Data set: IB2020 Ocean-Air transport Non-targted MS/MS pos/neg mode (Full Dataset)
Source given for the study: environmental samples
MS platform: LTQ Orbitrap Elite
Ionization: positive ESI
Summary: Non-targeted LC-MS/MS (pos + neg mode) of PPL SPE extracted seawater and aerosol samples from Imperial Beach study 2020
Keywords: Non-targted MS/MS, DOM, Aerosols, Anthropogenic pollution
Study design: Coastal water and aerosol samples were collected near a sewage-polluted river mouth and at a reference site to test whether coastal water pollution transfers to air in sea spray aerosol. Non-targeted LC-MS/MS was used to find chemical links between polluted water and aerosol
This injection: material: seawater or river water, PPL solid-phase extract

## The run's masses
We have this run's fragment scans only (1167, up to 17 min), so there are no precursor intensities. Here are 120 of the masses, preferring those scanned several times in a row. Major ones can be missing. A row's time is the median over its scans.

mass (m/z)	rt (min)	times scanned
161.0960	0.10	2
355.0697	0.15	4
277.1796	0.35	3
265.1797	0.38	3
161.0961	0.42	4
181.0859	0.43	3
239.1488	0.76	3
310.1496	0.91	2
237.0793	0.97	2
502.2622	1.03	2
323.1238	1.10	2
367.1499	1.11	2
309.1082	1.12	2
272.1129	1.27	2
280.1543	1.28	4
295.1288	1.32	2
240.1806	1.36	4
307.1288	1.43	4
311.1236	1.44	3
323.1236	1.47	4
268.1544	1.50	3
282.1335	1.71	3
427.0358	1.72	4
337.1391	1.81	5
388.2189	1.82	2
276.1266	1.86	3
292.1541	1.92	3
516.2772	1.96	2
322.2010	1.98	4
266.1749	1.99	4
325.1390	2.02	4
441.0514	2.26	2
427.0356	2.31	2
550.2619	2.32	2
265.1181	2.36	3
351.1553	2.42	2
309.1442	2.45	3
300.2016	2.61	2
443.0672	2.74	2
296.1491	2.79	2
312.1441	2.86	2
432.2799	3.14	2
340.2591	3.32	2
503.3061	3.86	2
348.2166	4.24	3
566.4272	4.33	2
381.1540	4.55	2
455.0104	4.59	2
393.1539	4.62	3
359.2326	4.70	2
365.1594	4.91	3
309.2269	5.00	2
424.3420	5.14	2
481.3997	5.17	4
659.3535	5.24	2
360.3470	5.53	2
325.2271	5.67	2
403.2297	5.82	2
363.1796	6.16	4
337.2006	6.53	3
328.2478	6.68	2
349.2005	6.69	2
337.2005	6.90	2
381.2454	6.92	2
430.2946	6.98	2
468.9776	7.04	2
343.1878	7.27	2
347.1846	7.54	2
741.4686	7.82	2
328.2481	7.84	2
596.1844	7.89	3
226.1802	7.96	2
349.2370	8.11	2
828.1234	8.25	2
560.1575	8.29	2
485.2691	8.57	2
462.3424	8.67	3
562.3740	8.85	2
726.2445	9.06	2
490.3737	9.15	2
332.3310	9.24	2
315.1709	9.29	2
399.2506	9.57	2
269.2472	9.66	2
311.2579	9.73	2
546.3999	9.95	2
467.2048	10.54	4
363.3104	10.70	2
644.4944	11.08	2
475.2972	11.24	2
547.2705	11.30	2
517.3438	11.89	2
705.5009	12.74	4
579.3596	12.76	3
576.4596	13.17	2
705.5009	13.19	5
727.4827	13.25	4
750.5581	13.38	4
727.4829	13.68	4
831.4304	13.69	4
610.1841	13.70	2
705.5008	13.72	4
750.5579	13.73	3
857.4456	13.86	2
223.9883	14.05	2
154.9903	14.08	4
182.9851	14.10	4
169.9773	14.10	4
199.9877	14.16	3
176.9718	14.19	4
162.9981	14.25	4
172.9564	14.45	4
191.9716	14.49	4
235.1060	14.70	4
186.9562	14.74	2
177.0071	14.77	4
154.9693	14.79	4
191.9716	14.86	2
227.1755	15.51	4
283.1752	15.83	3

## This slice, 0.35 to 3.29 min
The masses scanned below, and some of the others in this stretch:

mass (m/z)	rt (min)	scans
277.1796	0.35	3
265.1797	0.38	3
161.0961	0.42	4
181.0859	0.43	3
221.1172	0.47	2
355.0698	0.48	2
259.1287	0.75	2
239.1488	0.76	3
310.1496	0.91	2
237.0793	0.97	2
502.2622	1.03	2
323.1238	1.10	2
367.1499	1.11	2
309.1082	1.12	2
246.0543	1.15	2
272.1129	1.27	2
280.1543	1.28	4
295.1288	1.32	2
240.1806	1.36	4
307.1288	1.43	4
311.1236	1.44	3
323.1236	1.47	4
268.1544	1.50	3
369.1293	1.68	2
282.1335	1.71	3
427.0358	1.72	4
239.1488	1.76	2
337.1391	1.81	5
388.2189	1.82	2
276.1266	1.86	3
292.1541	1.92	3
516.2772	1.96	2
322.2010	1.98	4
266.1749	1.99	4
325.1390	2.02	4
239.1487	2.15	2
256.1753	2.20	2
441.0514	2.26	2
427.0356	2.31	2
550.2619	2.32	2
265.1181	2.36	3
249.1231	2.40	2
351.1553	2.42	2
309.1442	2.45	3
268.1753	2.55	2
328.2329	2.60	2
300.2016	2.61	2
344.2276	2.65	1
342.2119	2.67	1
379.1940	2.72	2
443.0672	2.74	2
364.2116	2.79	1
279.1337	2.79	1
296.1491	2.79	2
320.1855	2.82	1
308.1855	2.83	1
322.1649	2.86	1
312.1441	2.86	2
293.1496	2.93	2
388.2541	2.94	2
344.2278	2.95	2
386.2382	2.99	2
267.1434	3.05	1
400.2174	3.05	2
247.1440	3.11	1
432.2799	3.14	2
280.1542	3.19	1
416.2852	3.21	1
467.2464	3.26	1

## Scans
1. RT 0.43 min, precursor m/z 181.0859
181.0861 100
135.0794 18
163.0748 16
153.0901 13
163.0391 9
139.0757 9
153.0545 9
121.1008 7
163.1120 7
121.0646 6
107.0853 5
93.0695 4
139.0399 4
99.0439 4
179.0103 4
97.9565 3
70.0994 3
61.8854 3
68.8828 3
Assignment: Ion C10H13O3+, likely [M+H]+ of C10H12O3; structure open. Estimated probability 0.83.
Annotated peaks: 93.0695 C7H9+ loss of C3H4O3; 99.0439 C5H7O2+ loss of C5H6O; 107.0853 C8H11+ loss of C2H2O3; 121.0646 C8H9O+ loss of C2H4O2; 135.0794 C9H11O+ loss of CH2O2; 139.0757 C8H11O2+ loss of C2H2O; 153.0545 C8H9O3+ loss of C2H4; 153.0901 C9H13O2+ loss of CO; 163.0748 C10H11O2+ loss of H2O; 181.0861 C10H13O3+ precursor

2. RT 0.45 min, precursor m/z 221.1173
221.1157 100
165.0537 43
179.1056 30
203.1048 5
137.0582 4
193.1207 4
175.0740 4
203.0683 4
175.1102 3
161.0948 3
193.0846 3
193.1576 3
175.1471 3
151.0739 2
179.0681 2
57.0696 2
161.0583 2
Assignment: Ion C13H17O3+, likely [M+H]+ of C13H16O3; structure open. Estimated probability 0.80.
Annotated peaks: 57.0696 C4H9+; 137.0582 C8H9O2+ loss of C5H8O; 151.0739 C9H11O2+ loss of C4H6O; 161.0583 C10H9O2+ loss of C3H8O; 161.0948 C11H13O+ loss of C2H4O2; 165.0537 C9H9O3+ loss of C4H8; 175.0740 C11H11O2+ loss of C2H6O; 175.1102 C12H15O+ loss of CH2O2; 179.1056 C11H15O2+ loss of C2H2O; 193.0846 C11H13O3+ loss of C2H4; 193.1207 C12H17O2+ loss of CO; 203.1048 C13H15O2+ loss of H2O; 221.1157 C13H17O3+ precursor

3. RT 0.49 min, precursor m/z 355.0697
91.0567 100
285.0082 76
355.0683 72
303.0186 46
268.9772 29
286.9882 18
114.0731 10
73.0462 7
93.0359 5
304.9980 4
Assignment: Reads as siloxane background ion. This scan alone may not settle the call. Estimated probability 0.93.

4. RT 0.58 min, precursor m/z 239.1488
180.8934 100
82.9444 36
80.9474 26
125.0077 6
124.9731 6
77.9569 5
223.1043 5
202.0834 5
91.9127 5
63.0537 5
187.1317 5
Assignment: Ion formula probably C10H23O6+. This scan alone may not settle the call. Much of the strong signal is not assigned to this ion.

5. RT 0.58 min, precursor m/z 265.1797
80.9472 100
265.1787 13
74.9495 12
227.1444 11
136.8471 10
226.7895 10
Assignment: Composition C16H25O3+; not identified further. This scan alone may not settle the call.

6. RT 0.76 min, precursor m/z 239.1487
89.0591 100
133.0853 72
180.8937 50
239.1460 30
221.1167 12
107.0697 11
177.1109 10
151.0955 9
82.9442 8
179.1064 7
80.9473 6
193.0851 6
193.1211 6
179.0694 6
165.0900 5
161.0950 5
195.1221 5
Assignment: [M+H]+ of C10H22O6; a weak lead is pentaethylene glycol, OCCOCCOCCOCCOCCO or something close to it. This scan alone may not settle the call. Estimated probability 0.54.
Structure candidates for C10H22O6 [M+H]+, most likely first: pentaethylene glycol, OCCOCCOCCOCCOCCO: 0.39; other: 0.61
Annotated peaks: 89.0591 C4H9O2+; 107.0697 C4H11O3+; 133.0853 C6H13O3+; 151.0955 C6H15O4+ loss of C4H8O2; 177.1109 C8H17O4+ loss of C2H6O2; 195.1221 C8H19O5+ loss of C2H4O; 239.1460 C10H23O6+ precursor

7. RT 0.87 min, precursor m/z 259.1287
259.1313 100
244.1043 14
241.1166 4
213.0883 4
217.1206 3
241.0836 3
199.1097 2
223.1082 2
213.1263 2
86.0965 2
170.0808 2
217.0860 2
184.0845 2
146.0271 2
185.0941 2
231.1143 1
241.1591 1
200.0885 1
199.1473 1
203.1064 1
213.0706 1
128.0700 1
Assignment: Mass differences fit H2O to 241.1166. Fragments with one fitting formula: 170.0808 C8H12NO3+, 128.0700 C6H10NO2+. Tentative formulas, best first: C11H19N2O5+, score 0.43. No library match.

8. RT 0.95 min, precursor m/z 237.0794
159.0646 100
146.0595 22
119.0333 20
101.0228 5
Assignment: Fragments with one fitting formula: 159.0646 C7H11O4+, 119.0333 C4H7O4+, 101.0228 C4H5O3+. Tentative formulas, best first: C9H17O5S+, score 0.38. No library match.

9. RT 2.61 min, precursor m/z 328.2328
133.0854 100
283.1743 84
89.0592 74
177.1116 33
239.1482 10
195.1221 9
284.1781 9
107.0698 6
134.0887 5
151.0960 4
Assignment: [M+NH4]+ of C14H30O7; best candidate, uncertain: CCOCCOCCOCCOCCOCCOCCO. Estimated probability 0.62. Likely class: Organooxygen compounds.
Structure candidates for C14H30O7 [M+NH4]+, most likely first: CCOCCOCCOCCOCCOCCOCCO: 0.62; other: 0.38
Annotated peaks: 89.0592 C4H9O2+; 107.0698 C4H11O3+; 133.0854 C6H13O3+; 151.0960 C6H15O4+; 177.1116 C8H17O4+; 195.1221 C8H19O5+; 239.1482 C10H23O6+ loss of C4H11NO; 283.1743 C12H27O7+ loss of C2H7N

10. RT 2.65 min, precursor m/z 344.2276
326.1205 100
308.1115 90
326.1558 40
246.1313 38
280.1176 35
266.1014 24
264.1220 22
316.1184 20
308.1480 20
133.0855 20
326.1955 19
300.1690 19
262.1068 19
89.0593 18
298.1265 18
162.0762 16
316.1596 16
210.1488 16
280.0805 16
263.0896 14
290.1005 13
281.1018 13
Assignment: Ion formula probably C14H34NO8+. This scan alone may not settle the call.

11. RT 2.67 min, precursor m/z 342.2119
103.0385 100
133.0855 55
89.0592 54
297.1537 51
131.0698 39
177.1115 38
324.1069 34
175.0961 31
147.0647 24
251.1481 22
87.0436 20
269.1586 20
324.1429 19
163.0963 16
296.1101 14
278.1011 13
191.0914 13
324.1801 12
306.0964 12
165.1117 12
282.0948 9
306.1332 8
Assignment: [M+NH4]+ of C14H28O8; a weak lead is CCOC(=O)COCCOCCOCCOCCOCCO or something close to it. Estimated probability 0.51.
Structure candidates for C14H28O8 [M+NH4]+, most likely first: CCOC(=O)COCCOCCOCCOCCOCCO: 0.42; other: 0.58
Annotated peaks: 87.0436 C4H7O2+; 89.0592 C4H9O2+; 103.0385 C4H7O3+; 131.0698 C6H11O3+; 133.0855 C6H13O3+; 147.0647 C6H11O4+; 163.0963 C7H15O4+; 165.1117 C7H17O4+; 175.0961 C8H15O4+; 177.1115 C8H17O4+; 251.1481 C11H23O6+ loss of C3H9NO2; 269.1586 C11H25O7+ loss of C3H7NO; 297.1537 C12H25O8+ loss of C2H7N

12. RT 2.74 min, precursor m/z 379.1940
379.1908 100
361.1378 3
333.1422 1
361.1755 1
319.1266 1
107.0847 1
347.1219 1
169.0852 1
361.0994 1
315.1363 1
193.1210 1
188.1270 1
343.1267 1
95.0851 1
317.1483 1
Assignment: Composition C15H32NaO9+; not identified further. This ion alone may not settle the call.

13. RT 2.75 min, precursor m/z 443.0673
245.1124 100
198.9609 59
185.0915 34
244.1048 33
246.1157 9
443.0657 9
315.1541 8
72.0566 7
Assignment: Tentative formulas, best first: C18H20ClN2O7S+, score 0.47. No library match.

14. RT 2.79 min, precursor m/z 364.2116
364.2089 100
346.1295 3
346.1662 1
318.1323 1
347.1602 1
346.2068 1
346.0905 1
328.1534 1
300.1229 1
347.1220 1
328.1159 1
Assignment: Composition C20H30NO5+; not identified further. This scan alone may not settle the call.

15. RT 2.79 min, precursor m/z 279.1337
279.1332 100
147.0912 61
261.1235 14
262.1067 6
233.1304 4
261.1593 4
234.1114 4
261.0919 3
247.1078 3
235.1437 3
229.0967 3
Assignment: Likely alpha-ribazole, Cc1cc2ncn(C3OC(CO)C(O)C3O)c2cc1C (C14H18N2O4, [M+H]+). Estimated probability 0.79. Likely class: Nucleoside and nucleotide analogues.
Structure candidates for C14H18N2O4 [M+H]+, most likely first: alpha-ribazole, Cc1cc2ncn(C3OC(CO)C(O)C3O)c2cc1C: 0.79; other: 0.21
Annotated peaks: 147.0912 C9H11N2+; 229.0967 C13H13N2O2+; 234.1114 C13H16NO3+ loss of CH3NO; 235.1437 C13H19N2O2+ loss of CO2; 262.1067 C14H16NO4+ loss of NH3; 279.1332 C14H19N2O4+ precursor

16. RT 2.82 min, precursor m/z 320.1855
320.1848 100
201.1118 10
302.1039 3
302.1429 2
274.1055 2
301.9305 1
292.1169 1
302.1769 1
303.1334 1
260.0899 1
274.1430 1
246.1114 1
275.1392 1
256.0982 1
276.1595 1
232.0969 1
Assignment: Ion formula probably C18H26NO4+. This ion alone may not settle the call.

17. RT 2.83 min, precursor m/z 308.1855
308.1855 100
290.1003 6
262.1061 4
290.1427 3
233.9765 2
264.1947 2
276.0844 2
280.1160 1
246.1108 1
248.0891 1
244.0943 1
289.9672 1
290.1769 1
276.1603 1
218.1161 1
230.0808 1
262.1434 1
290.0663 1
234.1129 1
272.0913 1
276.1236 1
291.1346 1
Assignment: Reads as metal adduct ion. This scan alone may not settle the call. Estimated probability 0.78.

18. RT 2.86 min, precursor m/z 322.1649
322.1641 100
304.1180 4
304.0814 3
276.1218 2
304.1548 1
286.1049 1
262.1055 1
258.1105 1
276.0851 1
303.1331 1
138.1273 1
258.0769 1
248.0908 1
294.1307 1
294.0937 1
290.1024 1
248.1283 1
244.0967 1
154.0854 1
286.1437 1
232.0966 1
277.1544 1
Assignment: Ion formula probably C17H24NO5+. This ion alone may not settle the call.

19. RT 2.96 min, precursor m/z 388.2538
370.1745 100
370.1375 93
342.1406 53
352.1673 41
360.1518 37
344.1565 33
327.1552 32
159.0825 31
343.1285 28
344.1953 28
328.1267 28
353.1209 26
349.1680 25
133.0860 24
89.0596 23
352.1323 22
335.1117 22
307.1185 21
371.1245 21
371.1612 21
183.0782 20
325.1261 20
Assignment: Ion formula probably C16H38NO9+. This scan alone may not settle the call.

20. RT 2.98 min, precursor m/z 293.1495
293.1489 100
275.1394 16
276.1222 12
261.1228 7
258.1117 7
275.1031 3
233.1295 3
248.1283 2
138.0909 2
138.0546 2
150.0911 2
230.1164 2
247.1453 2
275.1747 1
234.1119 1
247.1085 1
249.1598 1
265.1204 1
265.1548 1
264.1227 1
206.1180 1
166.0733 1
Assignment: Composition C15H21N2O4+; not identified further. Estimated probability 0.99.
Annotated peaks: 138.0546 C7H8NO2+; 138.0909 C8H12NO+; 150.0911 C9H12NO+; 230.1164 C14H16NO2+ loss of CH5NO2; 234.1119 C13H16NO3+ loss of C2H5NO; 258.1117 C15H16NO3+ loss of H2O + NH3; 261.1228 C14H17N2O3+ loss of CH4O; 264.1227 C14H18NO4+ loss of CH3N; 276.1222 C15H18NO4+ loss of NH3; 293.1489 C15H21N2O4+ precursor

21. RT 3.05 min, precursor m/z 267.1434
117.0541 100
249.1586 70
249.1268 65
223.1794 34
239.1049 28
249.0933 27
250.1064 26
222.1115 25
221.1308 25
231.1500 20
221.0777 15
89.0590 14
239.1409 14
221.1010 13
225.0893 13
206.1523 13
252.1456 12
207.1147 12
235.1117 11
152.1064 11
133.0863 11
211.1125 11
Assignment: Ion C11H23O7+, likely [M+H]+ of C11H22O7; structure open.

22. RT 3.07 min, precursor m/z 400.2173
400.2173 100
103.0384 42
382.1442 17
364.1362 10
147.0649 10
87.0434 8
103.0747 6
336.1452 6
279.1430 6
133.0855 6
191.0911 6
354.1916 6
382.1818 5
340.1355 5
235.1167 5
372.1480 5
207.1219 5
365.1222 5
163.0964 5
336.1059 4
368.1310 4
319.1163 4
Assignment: Ion C16H34NO10+, likely [M+NH4]+ of C16H30O10; structure open. Estimated probability 0.82. Likely class: Carboxylic acids and derivatives.
Annotated peaks: 87.0434 C4H7O2+; 103.0384 C4H7O3+; 103.0747 C5H11O2+; 133.0855 C6H13O3+; 147.0649 C6H11O4+; 163.0964 C7H15O4+; 191.0911 C8H15O5+; 207.1219 C9H19O5+; 235.1167 C10H19O6+; 279.1430 C12H23O7+; 400.2173 C16H34NO10+ precursor

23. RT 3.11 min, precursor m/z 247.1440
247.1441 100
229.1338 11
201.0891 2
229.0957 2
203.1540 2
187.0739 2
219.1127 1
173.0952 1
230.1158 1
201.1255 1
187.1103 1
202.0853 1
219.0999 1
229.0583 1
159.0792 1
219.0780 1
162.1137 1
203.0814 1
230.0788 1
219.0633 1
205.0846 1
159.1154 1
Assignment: Ion formula probably C14H19N2O2+. This spectrum alone may not be enough to confirm it.

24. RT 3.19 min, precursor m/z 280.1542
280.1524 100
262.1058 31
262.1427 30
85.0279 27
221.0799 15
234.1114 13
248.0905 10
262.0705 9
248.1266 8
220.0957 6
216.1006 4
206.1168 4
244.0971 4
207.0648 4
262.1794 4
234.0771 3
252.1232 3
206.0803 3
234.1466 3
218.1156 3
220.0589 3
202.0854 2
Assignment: Composition C15H22NO4+; not identified further. Estimated probability 0.98.
Annotated peaks: 85.0279 C4H5O2+; 202.0854 C12H12NO2+; 206.0803 C11H12NO3+ loss of C4H10O; 206.1168 C12H16NO2+ loss of C3H6O2; 207.0648 C11H11O4+ loss of C4H11N; 216.1006 C13H14NO2+; 220.0957 C12H14NO3+ loss of C3H8O; 221.0799 C12H13O4+ loss of C3H9N; 234.1114 C13H16NO3+ loss of C2H6O; 248.1266 C14H18NO3+ loss of CH4O; 262.1427 C15H20NO3+ loss of H2O; 280.1524 C15H22NO4+ precursor

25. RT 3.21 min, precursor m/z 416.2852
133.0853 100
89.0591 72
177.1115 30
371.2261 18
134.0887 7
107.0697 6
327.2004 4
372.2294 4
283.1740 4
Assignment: Ion C18H42NO9+, likely [M+NH4]+ of C18H38O9; structure open. Estimated probability 0.84. Likely class: Organooxygen compounds.
Structure candidates for C18H38O9 [M+NH4]+, most likely first: 3,6,9,12,15,18,21,24-octaoxahexacosan-1-ol, CCOCCOCCOCCOCCOCCOCCOCCOCCO: 0.41; other: 0.59
Annotated peaks: 89.0591 C4H9O2+; 107.0697 C4H11O3+; 133.0853 C6H13O3+; 177.1115 C8H17O4+; 283.1740 C12H27O7+; 327.2004 C14H31O8+ loss of C4H11NO; 371.2261 C16H35O9+ loss of C2H7N

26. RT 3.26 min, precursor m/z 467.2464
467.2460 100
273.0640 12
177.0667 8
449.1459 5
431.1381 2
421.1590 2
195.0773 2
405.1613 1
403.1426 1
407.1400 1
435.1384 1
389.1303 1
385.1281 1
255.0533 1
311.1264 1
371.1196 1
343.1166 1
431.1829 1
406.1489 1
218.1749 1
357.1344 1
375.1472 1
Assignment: Composition C19H40NaO11+; not identified further. This ion alone may not settle the call.

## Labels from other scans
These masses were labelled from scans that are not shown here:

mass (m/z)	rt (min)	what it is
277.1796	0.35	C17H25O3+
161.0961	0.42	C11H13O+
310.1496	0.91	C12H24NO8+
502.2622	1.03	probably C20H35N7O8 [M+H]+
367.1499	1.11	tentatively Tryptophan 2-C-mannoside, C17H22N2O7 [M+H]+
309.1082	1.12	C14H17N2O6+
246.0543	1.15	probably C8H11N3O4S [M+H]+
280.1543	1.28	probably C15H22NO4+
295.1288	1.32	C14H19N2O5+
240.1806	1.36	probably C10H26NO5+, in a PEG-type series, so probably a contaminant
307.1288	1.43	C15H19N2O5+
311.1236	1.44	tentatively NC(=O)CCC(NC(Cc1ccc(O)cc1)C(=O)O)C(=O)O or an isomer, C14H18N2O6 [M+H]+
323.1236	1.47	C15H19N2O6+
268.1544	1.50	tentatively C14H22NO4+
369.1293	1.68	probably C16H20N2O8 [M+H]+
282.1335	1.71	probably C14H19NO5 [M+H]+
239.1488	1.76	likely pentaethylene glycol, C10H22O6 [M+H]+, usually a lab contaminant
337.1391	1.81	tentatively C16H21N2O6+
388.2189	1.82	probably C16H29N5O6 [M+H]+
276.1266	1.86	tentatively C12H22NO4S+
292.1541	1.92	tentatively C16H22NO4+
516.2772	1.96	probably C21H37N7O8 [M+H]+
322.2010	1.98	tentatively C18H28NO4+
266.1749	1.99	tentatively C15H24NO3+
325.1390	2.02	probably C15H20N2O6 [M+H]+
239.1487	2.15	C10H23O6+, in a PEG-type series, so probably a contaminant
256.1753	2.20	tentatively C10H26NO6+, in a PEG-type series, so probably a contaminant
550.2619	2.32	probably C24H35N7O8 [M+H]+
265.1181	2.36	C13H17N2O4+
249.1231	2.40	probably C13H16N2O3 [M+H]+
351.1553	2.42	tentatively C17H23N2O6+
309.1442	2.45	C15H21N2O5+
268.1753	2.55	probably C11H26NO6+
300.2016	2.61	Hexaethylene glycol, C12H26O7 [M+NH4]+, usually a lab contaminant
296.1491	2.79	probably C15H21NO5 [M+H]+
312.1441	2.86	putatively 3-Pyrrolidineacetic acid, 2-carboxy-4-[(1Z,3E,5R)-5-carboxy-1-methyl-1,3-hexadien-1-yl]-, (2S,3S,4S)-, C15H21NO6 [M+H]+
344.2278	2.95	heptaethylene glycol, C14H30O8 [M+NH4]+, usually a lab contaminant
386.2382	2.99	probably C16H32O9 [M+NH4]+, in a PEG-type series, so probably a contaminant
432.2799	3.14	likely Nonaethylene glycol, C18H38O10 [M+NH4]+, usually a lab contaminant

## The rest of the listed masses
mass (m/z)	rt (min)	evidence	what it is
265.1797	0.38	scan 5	probably C16H25O3+
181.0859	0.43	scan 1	probably C10H12O3 [M+H]+
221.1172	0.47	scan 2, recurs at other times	probably C13H16O3 [M+H]+ (perhaps background, or a peak's tail)
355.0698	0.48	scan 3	probably a siloxane background ion
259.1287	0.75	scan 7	no label
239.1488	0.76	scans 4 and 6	tentatively pentaethylene glycol or an isomer, C10H22O6 [M+H]+, usually a lab contaminant
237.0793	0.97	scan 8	no label
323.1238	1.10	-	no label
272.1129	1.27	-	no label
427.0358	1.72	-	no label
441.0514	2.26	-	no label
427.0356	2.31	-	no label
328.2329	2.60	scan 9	tentatively CCOCCOCCOCCOCCOCCOCCO, C14H30O7 [M+NH4]+, usually a lab contaminant
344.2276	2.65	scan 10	tentatively C14H34NO8+, in a PEG-type series, so probably a contaminant
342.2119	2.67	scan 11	tentatively CCOC(=O)COCCOCCOCCOCCOCCO or an isomer, C14H28O8 [M+NH4]+, usually a lab contaminant
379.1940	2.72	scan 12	probably C15H32NaO9+
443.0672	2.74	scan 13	no label
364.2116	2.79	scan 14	probably C20H30NO5+
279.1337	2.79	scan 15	likely alpha-ribazole, C14H18N2O4 [M+H]+
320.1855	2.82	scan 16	tentatively C18H26NO4+
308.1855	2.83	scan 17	probably a metal adduct ion
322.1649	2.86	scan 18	tentatively C17H24NO5+
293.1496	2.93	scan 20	C15H21N2O4+
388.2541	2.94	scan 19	tentatively C16H38NO9+, in a PEG-type series, so probably a contaminant
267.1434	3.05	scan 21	probably C11H22O7 [M+H]+
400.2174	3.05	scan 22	probably C16H30O10 [M+NH4]+
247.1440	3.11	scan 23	tentatively C14H19N2O2+
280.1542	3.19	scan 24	C15H22NO4+
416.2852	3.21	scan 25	probably C18H38O9 [M+NH4]+, in a PEG-type series, so probably a contaminant
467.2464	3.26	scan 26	probably C19H40NaO11+